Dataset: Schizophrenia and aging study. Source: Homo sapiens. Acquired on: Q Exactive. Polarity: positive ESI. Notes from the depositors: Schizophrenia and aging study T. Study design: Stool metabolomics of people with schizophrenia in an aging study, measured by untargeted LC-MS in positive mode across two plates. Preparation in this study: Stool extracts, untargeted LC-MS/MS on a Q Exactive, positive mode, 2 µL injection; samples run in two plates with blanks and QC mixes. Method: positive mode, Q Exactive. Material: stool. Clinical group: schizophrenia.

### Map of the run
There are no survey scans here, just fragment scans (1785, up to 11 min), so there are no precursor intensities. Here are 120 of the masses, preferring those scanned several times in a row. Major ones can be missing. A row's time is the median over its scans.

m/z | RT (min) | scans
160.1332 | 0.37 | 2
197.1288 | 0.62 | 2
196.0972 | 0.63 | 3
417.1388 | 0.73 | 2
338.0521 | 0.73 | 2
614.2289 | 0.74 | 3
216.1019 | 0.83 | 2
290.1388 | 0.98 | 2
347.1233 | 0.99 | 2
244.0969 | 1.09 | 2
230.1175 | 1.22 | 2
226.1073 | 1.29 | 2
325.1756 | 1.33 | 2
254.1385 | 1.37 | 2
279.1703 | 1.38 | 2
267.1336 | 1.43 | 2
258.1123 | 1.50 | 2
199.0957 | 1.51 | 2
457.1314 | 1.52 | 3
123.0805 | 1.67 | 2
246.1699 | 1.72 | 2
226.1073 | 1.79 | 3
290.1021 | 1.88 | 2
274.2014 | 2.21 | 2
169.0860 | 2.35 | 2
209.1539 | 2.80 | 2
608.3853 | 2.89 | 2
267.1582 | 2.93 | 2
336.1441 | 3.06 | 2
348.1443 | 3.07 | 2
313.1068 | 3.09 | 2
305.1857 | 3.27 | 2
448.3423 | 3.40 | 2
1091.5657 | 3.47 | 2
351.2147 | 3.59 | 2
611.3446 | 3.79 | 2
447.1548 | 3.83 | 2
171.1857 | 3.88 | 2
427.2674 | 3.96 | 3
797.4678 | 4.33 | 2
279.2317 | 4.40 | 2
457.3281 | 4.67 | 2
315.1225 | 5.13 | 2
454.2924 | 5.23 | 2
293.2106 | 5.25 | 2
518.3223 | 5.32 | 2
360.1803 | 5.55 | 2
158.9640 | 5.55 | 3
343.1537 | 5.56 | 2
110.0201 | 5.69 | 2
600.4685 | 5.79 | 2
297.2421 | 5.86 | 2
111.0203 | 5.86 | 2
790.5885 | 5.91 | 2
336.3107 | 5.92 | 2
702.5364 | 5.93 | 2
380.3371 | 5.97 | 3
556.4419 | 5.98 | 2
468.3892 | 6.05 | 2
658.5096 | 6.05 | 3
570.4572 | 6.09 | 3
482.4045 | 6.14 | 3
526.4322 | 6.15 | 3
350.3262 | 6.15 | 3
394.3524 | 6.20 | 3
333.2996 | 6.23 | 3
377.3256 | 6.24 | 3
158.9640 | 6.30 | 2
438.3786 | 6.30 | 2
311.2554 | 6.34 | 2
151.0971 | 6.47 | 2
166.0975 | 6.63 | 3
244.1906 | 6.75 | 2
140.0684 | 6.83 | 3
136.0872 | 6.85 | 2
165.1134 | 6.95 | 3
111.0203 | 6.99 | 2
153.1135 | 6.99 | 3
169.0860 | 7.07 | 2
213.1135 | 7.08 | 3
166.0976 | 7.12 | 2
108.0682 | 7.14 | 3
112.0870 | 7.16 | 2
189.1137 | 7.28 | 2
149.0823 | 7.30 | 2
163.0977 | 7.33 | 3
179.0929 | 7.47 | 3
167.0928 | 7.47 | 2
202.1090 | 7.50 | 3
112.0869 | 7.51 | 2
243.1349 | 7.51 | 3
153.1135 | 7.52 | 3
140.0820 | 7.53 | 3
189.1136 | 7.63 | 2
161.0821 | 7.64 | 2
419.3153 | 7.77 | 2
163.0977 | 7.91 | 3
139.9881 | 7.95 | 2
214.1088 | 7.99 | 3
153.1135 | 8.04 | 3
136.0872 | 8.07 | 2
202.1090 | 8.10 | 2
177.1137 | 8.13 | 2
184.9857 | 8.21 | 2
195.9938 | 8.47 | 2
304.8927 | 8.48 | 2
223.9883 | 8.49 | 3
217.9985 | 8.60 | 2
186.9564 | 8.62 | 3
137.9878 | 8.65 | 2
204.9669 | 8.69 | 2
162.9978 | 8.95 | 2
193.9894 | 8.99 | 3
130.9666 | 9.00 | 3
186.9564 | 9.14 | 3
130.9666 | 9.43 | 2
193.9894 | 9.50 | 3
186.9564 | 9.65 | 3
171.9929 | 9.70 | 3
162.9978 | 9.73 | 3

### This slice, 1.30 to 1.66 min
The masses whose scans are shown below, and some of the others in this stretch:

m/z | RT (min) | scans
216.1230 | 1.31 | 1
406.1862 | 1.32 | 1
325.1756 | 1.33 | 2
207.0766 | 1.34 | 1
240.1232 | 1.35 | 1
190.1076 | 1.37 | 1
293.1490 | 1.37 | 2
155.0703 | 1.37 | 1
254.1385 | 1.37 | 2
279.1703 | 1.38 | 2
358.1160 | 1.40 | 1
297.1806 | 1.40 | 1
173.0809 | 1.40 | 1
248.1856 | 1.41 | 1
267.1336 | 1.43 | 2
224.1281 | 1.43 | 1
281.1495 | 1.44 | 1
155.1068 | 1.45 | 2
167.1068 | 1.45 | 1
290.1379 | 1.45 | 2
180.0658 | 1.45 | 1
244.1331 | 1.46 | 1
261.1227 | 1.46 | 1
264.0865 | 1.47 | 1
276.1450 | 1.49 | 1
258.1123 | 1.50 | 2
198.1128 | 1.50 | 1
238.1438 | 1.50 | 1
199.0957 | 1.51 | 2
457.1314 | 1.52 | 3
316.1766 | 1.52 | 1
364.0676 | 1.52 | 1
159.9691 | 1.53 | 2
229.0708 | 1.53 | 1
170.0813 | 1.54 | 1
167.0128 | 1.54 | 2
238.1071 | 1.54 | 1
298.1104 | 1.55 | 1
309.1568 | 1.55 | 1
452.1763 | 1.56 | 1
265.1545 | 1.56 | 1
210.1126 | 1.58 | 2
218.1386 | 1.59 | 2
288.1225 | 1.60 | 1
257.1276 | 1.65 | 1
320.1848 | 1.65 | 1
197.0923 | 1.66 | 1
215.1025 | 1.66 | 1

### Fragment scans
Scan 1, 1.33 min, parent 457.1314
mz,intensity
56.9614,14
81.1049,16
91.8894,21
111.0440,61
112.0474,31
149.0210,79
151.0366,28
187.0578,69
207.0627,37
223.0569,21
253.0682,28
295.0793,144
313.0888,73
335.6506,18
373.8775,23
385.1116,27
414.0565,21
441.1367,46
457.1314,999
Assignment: Likely formula C18H26O12 ([M+Na]+, ion C18H26NaO12+). Estimated probability 0.96.
Annotated peaks:
- 111.0440 C6H7O2+
- 149.0210 C6H6NaO3+
- 151.0366 C6H8NaO3+
- 187.0578 C6H12NaO5+
- 207.0627 C9H12NaO4+
- 223.0569 C9H12NaO5+
- 253.0682 C10H14NaO6+
- 295.0793 C12H16NaO7+ loss of C6H10O5
- 313.0888 C12H18NaO8+ loss of C6H8O4
- 385.1116 C15H22NaO10+ loss of C3H4O2
- 457.1314 C18H26NaO12+ (precursor)

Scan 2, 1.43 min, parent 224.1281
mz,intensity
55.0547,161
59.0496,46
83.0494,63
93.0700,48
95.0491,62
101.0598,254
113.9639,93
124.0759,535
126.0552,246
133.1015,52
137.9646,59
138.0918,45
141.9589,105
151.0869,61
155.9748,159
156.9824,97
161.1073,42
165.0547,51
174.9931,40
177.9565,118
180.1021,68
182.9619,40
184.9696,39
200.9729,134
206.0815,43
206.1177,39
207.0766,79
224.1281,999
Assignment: Composition C12H18NO3+; not identified further. Estimated probability 0.99.
Annotated peaks:
- 55.0547 C4H7+ loss of C8H11NO3
- 59.0496 C3H7O+ loss of C9H11NO2
- 83.0494 C5H7O+ loss of C7H11NO2
- 93.0700 C7H9+ loss of C5H9NO3
- 95.0491 C6H7O+ loss of C6H11NO2
- 101.0598 C5H9O2+ loss of C7H9NO
- 124.0759 C7H10NO+ loss of C5H8O2
- 126.0552 C6H8NO2+ loss of C6H10O
- 133.1015 C10H13+ loss of C2H5NO3
- 138.0918 C8H12NO+ loss of C4H6O2
- 165.0547 C9H9O3+ loss of C3H9N
- 180.1021 C10H14NO2+ loss of C2H4O
- 206.1177 C12H16NO2+ loss of H2O
- 224.1281 C12H18NO3+ (precursor)

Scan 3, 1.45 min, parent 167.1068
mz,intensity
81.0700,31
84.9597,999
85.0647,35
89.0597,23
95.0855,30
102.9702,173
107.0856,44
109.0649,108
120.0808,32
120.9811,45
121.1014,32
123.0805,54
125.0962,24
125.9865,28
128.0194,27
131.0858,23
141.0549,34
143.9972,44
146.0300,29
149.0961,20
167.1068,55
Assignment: Likely formula C10H14O2 ([M+H]+, ion C10H15O2+). Some main peaks are unassigned, so the spectrum may be mixed.

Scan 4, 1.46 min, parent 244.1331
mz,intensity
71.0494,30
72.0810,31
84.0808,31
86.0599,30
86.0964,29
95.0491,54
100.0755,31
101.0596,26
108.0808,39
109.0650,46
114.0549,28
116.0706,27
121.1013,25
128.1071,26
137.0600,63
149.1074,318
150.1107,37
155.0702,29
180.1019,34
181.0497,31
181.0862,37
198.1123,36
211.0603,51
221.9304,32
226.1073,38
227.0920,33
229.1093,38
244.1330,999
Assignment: Likely formula C15H17NO2 ([M+H]+, ion C15H18NO2+).

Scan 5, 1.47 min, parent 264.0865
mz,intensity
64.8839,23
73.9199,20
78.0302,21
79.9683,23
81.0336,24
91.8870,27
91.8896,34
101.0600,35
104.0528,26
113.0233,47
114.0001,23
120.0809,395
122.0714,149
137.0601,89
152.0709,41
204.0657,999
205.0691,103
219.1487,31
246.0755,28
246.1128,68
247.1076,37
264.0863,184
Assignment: Tentative composition C13H14NO5+. Estimated probability 0.72.
Structure candidates for C13H13NO5 [M+H]+, most likely first:
- O=C(O)C=CC(=O)NC(Cc1ccccc1)C(=O)O, p=11%
- other, p=89%
Annotated peaks:
- 113.0233 C5H5O3+ loss of C8H9NO2
- 120.0809 C8H10N+ loss of C5H4O5
- 137.0601 C8H9O2+ loss of C5H5NO3
- 152.0709 C8H10NO2+ loss of C5H4O3
- 204.0657 C11H10NO3+ loss of C2H4O2
- 264.0863 C13H14NO5+ (precursor)

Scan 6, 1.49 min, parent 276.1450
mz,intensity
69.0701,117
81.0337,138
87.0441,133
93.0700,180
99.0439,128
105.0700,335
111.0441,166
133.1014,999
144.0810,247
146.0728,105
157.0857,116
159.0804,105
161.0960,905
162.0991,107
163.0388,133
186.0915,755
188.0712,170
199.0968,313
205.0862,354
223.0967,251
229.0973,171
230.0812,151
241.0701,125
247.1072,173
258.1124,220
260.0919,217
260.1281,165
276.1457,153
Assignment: Formula candidates: C12H22NO6+, score 0.67. The first would be C12H21NO6 as [M+H]+. Assuming C12H22NO6+: assigned ions: 223.0967 C12H15O4+, 205.0862 C12H13O3+, 199.0968 C10H15O4+, 188.0712 C11H10NO2+, 186.0915 C12H12NO+, 163.0388 C9H7O3+, 161.0960 C11H13O+, 159.0804 C11H11O+, 157.0857 C8H13O3+, 144.0810 C10H10N+, 133.1014 C10H13+, 111.0441 C6H7O2+, 105.0700 C8H9+, 99.0439 C5H7O2+, 93.0700 C7H9+, 87.0441 C4H7O2+, 81.0337 C5H5O+, 69.0701 C5H9+. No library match.

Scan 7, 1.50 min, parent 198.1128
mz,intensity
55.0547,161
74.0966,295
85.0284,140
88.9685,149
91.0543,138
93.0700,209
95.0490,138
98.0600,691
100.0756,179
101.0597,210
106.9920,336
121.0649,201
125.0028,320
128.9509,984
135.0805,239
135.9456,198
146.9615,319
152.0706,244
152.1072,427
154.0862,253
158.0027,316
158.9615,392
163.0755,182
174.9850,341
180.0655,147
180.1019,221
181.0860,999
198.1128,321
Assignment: Composition C10H16NO3+; not identified further. A better scan would help confirm this. Estimated probability 0.91.
Annotated peaks:
- 55.0547 C4H7+ loss of C6H9NO3
- 74.0966 C4H12N+ loss of C6H4O3
- 85.0284 C4H5O2+ loss of C6H11NO
- 91.0543 C7H7+ loss of C3H9NO3
- 93.0700 C7H9+ loss of C3H7NO3
- 95.0490 C6H7O+ loss of C4H9NO2
- 98.0600 C5H8NO+ loss of C5H8O2
- 100.0756 C5H10NO+ loss of C5H6O2
- 101.0597 C5H9O2+ loss of C5H7NO
- 121.0649 C8H9O+ loss of C2H7NO2
- 135.0805 C9H11O+ loss of CH5NO2
- 152.0706 C8H10NO2+ loss of C2H6O
- 152.1072 C9H14NO+ loss of CH2O2
- 154.0862 C8H12NO2+ loss of C2H4O
- 163.0755 C10H11O2+ loss of H2O + NH3
- 180.1019 C10H14NO2+ loss of H2O
- 181.0860 C10H13O3+ loss of NH3
- 198.1128 C10H16NO3+ (precursor)

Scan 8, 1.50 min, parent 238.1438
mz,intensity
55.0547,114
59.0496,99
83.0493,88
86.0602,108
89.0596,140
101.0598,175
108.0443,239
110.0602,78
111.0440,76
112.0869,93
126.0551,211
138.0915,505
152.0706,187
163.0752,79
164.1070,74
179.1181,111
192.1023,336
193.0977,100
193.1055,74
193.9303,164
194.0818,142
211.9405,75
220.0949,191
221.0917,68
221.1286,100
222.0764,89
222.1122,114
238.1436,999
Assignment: Tentative composition C13H20NO3+. Estimated probability 0.82.
Structure candidates for C13H19NO3 [M+H]+, most likely first:
- N-(4-ethoxyphenyl)-5-hydroxypentanamide, CCOc1ccc(NC(=O)CCCCO)cc1, p=13%
- CC=C(C)C(=O)OCC1=CCN2CCC(O)C12, p=8%
- 7-Angelylretronecine, CC=C(C)C(=O)OC1CCN2CC=C(CO)C12, p=4%
- other, p=75%
Annotated peaks:
- 55.0547 C4H7+ loss of C9H13NO3
- 59.0496 C3H7O+ loss of C10H13NO2
- 83.0493 C5H7O+ loss of C8H13NO2
- 86.0602 C4H8NO+ loss of C9H12O2
- 101.0598 C5H9O2+ loss of C8H11NO
- 108.0443 C6H6NO+ loss of C7H14O2
- 110.0602 C6H8NO+ loss of C7H12O2
- 111.0440 C6H7O2+ loss of C7H13NO
- 126.0551 C6H8NO2+ loss of C7H12O
- 138.0915 C8H12NO+ loss of C5H8O2
- 152.0706 C8H10NO2+ loss of C5H10O
- 163.0752 C10H11O2+ loss of C3H9NO
- 164.1070 C10H14NO+ loss of C3H6O2
- 192.1023 C11H14NO2+ loss of C2H6O
- 194.0818 C10H12NO3+ loss of C3H8
- 222.1122 C12H16NO3+ loss of CH4
- 238.1436 C13H20NO3+ (precursor)

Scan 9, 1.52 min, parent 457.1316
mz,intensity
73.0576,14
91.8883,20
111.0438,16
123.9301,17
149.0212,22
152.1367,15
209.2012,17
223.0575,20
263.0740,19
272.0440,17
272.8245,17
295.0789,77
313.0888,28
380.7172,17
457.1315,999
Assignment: Tentative composition C18H26NaO12+. Estimated probability 0.82.
Annotated peaks:
- 111.0438 C6H7O2+
- 149.0212 C6H6NaO3+
- 223.0575 C9H12NaO5+
- 263.0740 C8H16NaO8+ loss of C10H10O4
- 295.0789 C12H16NaO7+ loss of C6H10O5
- 313.0888 C12H18NaO8+ loss of C6H8O4
- 457.1315 C18H26NaO12+ (precursor)

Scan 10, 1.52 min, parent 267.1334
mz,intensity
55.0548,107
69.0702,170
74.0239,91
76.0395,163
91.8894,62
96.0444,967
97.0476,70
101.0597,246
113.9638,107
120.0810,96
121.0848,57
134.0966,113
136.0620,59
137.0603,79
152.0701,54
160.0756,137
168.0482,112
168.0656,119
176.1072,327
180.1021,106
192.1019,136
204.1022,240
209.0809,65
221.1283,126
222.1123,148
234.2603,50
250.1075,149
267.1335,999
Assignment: Likely formula C13H18N2O4 ([M+H]+, ion C13H19N2O4+). Estimated probability 0.80.
Annotated peaks:
- 55.0548 C4H7+
- 69.0702 C5H9+ loss of C8H10N2O4
- 74.0239 C2H4NO2+ loss of C11H15NO2
- 76.0395 C2H6NO2+ loss of C11H13NO2
- 96.0444 C5H6NO+ loss of C8H13NO3
- 101.0597 C5H9O2+ loss of C8H10N2O2
- 120.0810 C8H10N+ loss of C5H9NO4
- 134.0966 C9H12N+ loss of C4H7NO4
- 137.0603 C8H9O2+ loss of C5H10N2O2
- 152.0701 C8H10NO2+ loss of C5H9NO2
- 160.0756 C10H10NO+ loss of C3H9NO3
- 168.0656 C8H10NO3+ loss of C5H9NO
- 176.1072 C11H14NO+ loss of C2H5NO3
- 180.1021 C10H14NO2+ loss of C3H5NO2
- 192.1019 C11H14NO2+ loss of C2H5NO2
- 204.1022 C12H14NO2+ loss of CH5NO2
- 209.0809 C11H13O4+ loss of C2H6N2
- 221.1283 C12H17N2O2+ loss of CH2O2
- 222.1123 C12H16NO3+ loss of CH3NO
- 250.1075 C13H16NO4+ loss of NH3
- 267.1335 C13H19N2O4+ (precursor)

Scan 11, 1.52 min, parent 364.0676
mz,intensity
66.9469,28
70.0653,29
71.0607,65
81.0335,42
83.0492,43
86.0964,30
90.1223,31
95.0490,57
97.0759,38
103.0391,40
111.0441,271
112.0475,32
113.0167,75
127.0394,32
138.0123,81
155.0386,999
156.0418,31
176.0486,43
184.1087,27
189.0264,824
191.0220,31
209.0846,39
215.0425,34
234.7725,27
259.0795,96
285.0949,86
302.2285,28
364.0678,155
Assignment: [M+H]+ of C10H17N7O2S3; best candidate, uncertain: CC1N=C(CCSCc2csc(N=C(N)N)n2)NS(=O)(=O)N1. Estimated probability 0.62.
Structure candidates for C10H17N7O2S3 [M+H]+, most likely first:
- CC1N=C(CCSCc2csc(N=C(N)N)n2)NS(=O)(=O)N1, p=62%
- other, p=38%
Annotated peaks:
- 71.0607 C3H7N2+
- 81.0335 C5H5O+
- 83.0492 C5H7O+
- 113.0167 C4H5N2S+
- 138.0123 C5H4N3S+
- 155.0386 C5H7N4S+
- 176.0486 C5H10N3O2S+ loss of C5H8N4S2
- 189.0264 C5H9N4S2+ loss of C5H9N3O2S
- 259.0795 C8H15N6S2+ loss of C2H3NO2S
- 285.0949 C10H17N6S2+ loss of HNO2S
- 364.0678 C10H18N7O2S3+ (precursor)

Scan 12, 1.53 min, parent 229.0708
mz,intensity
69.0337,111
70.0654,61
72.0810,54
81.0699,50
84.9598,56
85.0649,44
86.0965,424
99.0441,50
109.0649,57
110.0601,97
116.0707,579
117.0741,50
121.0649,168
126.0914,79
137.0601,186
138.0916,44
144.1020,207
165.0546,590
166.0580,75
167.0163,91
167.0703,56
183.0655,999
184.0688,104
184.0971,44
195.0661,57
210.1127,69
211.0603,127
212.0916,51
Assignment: Neutral losses: H2O to 211.0603, CH2O2 to 183.0655, CH2O2 + H2O to 165.0546. By mass alone: 137.0601 C8H9O2+, 121.0649 C8H9O+, 110.0601 C6H8NO+, 109.0649 C7H9O+, 70.0654 C4H8N+, 69.0337 C4H5O+. No formula scored well. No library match.

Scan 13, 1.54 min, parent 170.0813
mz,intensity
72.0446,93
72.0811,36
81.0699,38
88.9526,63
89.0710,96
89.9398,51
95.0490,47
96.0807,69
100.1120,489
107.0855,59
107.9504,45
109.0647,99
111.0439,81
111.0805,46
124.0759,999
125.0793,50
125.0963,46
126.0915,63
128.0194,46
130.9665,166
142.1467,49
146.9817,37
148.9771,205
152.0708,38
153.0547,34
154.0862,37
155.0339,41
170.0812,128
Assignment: Composition C8H12NO3+; not identified further. Estimated probability 0.99.
Annotated peaks:
- 72.0446 C3H6NO+ loss of C5H6O2
- 95.0490 C6H7O+ loss of C2H5NO2
- 96.0807 C6H10N+ loss of C2H2O3
- 109.0647 C7H9O+ loss of CH3NO2
- 111.0439 C6H7O2+ loss of C2H5NO
- 111.0805 C7H11O+ loss of CHNO2
- 124.0759 C7H10NO+ loss of CH2O2
- 126.0915 C7H12NO+ loss of CO2
- 170.0812 C8H12NO3+ (precursor)

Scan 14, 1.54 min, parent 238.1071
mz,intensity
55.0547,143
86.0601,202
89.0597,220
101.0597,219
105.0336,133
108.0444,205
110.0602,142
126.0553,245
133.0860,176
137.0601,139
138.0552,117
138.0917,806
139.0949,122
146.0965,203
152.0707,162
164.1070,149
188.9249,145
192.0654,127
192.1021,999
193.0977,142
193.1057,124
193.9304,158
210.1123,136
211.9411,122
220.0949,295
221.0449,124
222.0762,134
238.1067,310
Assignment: Likely formula C12H15NO4 ([M+H]+, ion C12H16NO4+). Estimated probability 0.95.
Structure candidates for C12H15NO4 [M+H]+, most likely first:
- CC1OC(=O)Cn2c(C=O)ccc2C(O)C1C, p=16%
- CC(C)=CC=C1C=C(C(=O)O)NC(C(=O)O)C1, p=5%
- CC(C(=O)O)N1C(=O)C2C3CCC(C3)C2C1=O, p=3%
- CC1OC(=O)C(n2c(C=O)ccc2CO)C1C, p=3%
- other, p=73%
Annotated peaks:
- 55.0547 C4H7+ loss of C8H9NO4
- 86.0601 C4H8NO+ loss of C8H8O3
- 89.0597 C4H9O2+ loss of C8H7NO2
- 101.0597 C5H9O2+ loss of C7H7NO2
- 105.0336 C7H5O+ loss of C5H11NO3
- 108.0444 C6H6NO+ loss of C6H10O3
- 110.0602 C6H8NO+ loss of C6H8O3
- 126.0553 C6H8NO2+ loss of C6H8O2
- 133.0860 C6H13O3+ loss of C6H3NO
- 137.0601 C8H9O2+ loss of C4H7NO2
- 138.0552 C7H8NO2+ loss of C5H8O2
- 138.0917 C8H12NO+ loss of C4H4O3
- 146.0965 C10H12N+ loss of C2H4O4
- 152.0707 C8H10NO2+ loss of C4H6O2
- 164.1070 C10H14NO+ loss of C2H2O3
- 192.0654 C10H10NO3+ loss of C2H6O
- 192.1021 C11H14NO2+ loss of CH2O2
- 210.1123 C11H16NO3+ loss of CO
- 222.0762 C11H12NO4+ loss of CH4
- 238.1067 C12H16NO4+ (precursor)

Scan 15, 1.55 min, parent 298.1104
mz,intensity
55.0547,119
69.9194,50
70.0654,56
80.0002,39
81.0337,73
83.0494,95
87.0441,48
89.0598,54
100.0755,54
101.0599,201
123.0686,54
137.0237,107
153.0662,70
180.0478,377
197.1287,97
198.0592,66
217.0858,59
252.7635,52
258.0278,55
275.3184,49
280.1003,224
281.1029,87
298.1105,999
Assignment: Tentative composition C14H20NO4S+. Estimated probability 0.76.
Annotated peaks:
- 55.0547 C4H7+
- 70.0654 C4H8N+
- 81.0337 C5H5O+
- 83.0494 C5H7O+
- 87.0441 C4H7O2+
- 100.0755 C5H10NO+ loss of C9H10O3S
- 101.0599 C5H9O2+ loss of C9H11NO2S
- 123.0686 C7H9NO+•
- 137.0237 C7H5O3+ loss of C7H15NOS
- 180.0478 C9H10NOS+ loss of C5H10O3
- 198.0592 C9H12NO2S+ loss of C5H8O2
- 217.0858 C13H13O3+
- 280.1003 C14H18NO3S+ loss of H2O
- 298.1105 C14H20NO4S+ (precursor)

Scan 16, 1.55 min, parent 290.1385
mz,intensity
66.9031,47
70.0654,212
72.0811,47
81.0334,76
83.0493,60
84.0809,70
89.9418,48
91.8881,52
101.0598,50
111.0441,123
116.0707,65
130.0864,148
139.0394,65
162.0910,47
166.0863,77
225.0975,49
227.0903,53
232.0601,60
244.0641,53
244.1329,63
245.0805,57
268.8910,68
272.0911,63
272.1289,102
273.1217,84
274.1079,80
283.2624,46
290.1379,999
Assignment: Composition C16H20NO4+; not identified further. Estimated probability 0.99.
Annotated peaks:
- 70.0654 C4H8N+
- 72.0811 C4H10N+
- 81.0334 C5H5O+
- 83.0493 C5H7O+
- 84.0809 C5H10N+
- 101.0598 C5H9O2+ loss of C11H11NO2
- 111.0441 C6H7O2+ loss of C10H13NO2
- 116.0707 C5H10NO2+ loss of C11H10O2
- 130.0864 C6H12NO2+ loss of C10H8O2
- 139.0394 C7H7O3+ loss of C9H13NO
- 162.0910 C10H12NO+ loss of C6H8O3
- 166.0863 C9H12NO2+ loss of C7H8O2
- 232.0601 C12H10NO4+ loss of C4H10
- 244.1329 C15H18NO2+ loss of CH2O2
- 245.0805 C14H13O4+ loss of C2H7N
- 272.1289 C16H18NO3+ loss of H2O
- 274.1079 C15H16NO4+ loss of CH4
- 290.1379 C16H20NO4+ (precursor)

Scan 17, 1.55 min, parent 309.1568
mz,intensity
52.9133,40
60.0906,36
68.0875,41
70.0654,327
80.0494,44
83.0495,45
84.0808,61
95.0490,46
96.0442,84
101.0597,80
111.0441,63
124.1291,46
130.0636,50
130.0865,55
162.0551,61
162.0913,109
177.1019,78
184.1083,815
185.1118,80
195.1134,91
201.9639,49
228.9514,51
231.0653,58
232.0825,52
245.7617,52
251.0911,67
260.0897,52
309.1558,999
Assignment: By mass alone: 130.0865 C6H12NO2+, 111.0441 C6H7O2+, 101.0597 C5H9O2+, 96.0442 C5H6NO+, 95.0490 C6H7O+, 84.0808 C5H10N+, 83.0495 C5H7O+, 80.0494 C5H6N+, 70.0654 C4H8N+. Commonly read as 70.0654 (proline immonium), though other structures fit. No formula scored well. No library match.

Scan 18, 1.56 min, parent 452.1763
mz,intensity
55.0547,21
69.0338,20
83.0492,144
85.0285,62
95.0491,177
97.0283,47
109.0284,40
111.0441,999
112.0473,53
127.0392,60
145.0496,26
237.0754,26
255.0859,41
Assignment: This mass peaks at the same time as that of scan 1, and the two masses fit one molecule, C18H26O12, as [M+Na]+ there and [M+NH4]+ here. So this ion is probably C18H30NO12+.
Annotated peaks:
- 83.0492 C5H7O+
- 85.0285 C4H5O2+
- 95.0491 C6H7O+
- 97.0283 C5H5O2+
- 109.0284 C6H5O2+
- 111.0441 C6H7O2+
- 127.0392 C6H7O3+
- 255.0859 C12H15O6+ loss of C6H15NO6

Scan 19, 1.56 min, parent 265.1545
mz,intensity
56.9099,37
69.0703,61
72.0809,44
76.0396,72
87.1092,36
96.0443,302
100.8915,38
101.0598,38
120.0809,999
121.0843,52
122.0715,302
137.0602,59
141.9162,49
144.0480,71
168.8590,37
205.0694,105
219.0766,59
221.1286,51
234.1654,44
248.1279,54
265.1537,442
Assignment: Likely formula C14H20N2O3 ([M+H]+, ion C14H21N2O3+). Estimated probability 0.88.
Annotated peaks:
- 69.0703 C5H9+ loss of C9H12N2O3
- 72.0809 C4H10N+ loss of C10H11NO3
- 76.0396 C2H6NO2+ loss of C12H15NO
- 96.0443 C5H6NO+ loss of C9H15NO2
- 120.0809 C8H10N+ loss of C6H11NO3
- 137.0602 C8H9O2+ loss of C6H12N2O
- 221.1286 C12H17N2O2+ loss of C2H4O
- 248.1279 C14H18NO3+ loss of NH3
- 265.1537 C14H21N2O3+ (precursor)

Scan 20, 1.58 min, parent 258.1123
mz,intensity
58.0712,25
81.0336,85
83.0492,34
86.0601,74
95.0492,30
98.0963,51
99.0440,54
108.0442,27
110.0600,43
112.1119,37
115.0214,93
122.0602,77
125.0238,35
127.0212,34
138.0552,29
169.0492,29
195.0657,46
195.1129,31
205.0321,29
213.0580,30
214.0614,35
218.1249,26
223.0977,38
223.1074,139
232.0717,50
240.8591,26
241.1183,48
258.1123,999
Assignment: Composition C15H16NO3+; not identified further. A better scan would help confirm this.

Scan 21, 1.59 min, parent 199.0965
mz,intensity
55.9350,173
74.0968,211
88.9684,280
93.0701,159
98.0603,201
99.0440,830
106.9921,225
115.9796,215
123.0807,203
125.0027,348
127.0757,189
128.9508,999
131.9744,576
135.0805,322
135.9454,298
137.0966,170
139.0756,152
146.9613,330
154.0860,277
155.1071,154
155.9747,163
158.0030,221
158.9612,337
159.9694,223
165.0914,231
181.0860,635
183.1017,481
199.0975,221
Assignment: Composition C10H15O4+; not identified further. A better scan would help confirm this. Some main peaks are unassigned, so the spectrum may be mixed.

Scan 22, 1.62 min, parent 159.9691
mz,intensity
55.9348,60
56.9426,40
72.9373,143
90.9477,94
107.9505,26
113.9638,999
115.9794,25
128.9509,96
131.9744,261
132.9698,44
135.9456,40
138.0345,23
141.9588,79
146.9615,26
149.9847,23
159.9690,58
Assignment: Likely inorganic or metal-containing ion. Estimated probability 0.80.

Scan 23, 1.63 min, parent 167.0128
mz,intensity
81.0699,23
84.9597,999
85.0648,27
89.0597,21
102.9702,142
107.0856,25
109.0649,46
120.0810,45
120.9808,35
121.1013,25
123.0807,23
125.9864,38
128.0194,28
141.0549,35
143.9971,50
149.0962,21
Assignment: Likely inorganic or metal-containing ion. Estimated probability 0.80.

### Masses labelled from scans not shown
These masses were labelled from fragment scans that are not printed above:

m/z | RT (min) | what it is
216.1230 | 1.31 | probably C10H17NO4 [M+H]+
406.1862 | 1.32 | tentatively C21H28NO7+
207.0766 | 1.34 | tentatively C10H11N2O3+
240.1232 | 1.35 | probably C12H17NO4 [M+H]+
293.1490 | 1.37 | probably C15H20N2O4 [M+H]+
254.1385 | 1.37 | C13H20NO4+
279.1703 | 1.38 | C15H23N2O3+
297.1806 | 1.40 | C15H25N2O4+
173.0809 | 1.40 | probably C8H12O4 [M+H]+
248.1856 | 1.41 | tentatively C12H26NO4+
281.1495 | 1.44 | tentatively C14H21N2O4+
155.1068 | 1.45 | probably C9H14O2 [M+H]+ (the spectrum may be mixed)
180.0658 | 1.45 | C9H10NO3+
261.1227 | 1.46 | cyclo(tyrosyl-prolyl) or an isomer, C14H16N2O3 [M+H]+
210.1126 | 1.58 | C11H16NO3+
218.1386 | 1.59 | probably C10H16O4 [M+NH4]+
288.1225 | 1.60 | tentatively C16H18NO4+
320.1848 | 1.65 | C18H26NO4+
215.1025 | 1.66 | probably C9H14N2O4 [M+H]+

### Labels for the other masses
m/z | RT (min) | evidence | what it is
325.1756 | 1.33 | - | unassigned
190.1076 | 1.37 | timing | probably [M+NH4]+ of the molecule that gives 173.0809 (C8H12O4)
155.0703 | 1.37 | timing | probably [M+H-H2O]+ of the molecule that gives 173.0809 (C8H12O4)
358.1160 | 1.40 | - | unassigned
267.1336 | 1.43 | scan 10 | probably C13H18N2O4 [M+H]+
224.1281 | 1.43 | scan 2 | C12H18NO3+
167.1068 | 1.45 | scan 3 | probably C10H14O2 [M+H]+ (the spectrum may be mixed)
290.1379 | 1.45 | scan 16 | C16H20NO4+
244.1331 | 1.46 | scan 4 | probably C15H17NO2 [M+H]+
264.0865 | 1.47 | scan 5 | tentatively C13H14NO5+
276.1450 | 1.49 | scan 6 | unassigned
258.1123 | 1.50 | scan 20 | probably C15H16NO3+
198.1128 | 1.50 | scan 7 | probably C10H16NO3+
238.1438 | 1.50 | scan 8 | tentatively C13H20NO3+
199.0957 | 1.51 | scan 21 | probably C10H15O4+ (the spectrum may be mixed)
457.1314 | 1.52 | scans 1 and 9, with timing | probably [M+Na]+ of the molecule that gives 452.1763 (C18H26O12)
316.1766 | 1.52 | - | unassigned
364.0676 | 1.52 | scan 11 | tentatively CC1N=C(CCSCc2csc(N=C(N)N)n2)NS(=O)(=O)N1, C10H17N7O2S3 [M+H]+
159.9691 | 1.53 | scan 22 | probably an inorganic or metal-containing ion
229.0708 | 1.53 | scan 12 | unassigned
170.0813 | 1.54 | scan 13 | C8H12NO3+
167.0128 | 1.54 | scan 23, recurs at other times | probably an inorganic or metal-containing ion (perhaps background, or a peak's tail)
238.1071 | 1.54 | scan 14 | probably C12H15NO4 [M+H]+
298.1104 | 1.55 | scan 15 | tentatively C14H20NO4S+
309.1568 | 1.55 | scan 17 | unassigned
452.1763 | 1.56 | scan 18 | probably C18H26O12 [M+NH4]+
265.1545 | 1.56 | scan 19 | probably C14H20N2O3 [M+H]+
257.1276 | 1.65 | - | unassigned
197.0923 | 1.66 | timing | probably [M+H-H2O]+ of the molecule that gives 215.1025 (C9H14N2O4)

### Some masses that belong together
- At 1.40 min, 3 masses probably come from one molecule, C8H12O4: 173.0809 [M+H]+, 190.1076 [M+NH4]+ and 155.0703 [M+H-H2O]+.
- At 1.56 min, 2 masses probably come from one molecule, C18H26O12: 452.1763 [M+NH4]+ and 457.1314 [M+Na]+.
- At 1.66 min, 2 masses probably come from one molecule, C9H14N2O4: 215.1025 [M+H]+ and 197.0923 [M+H-H2O]+.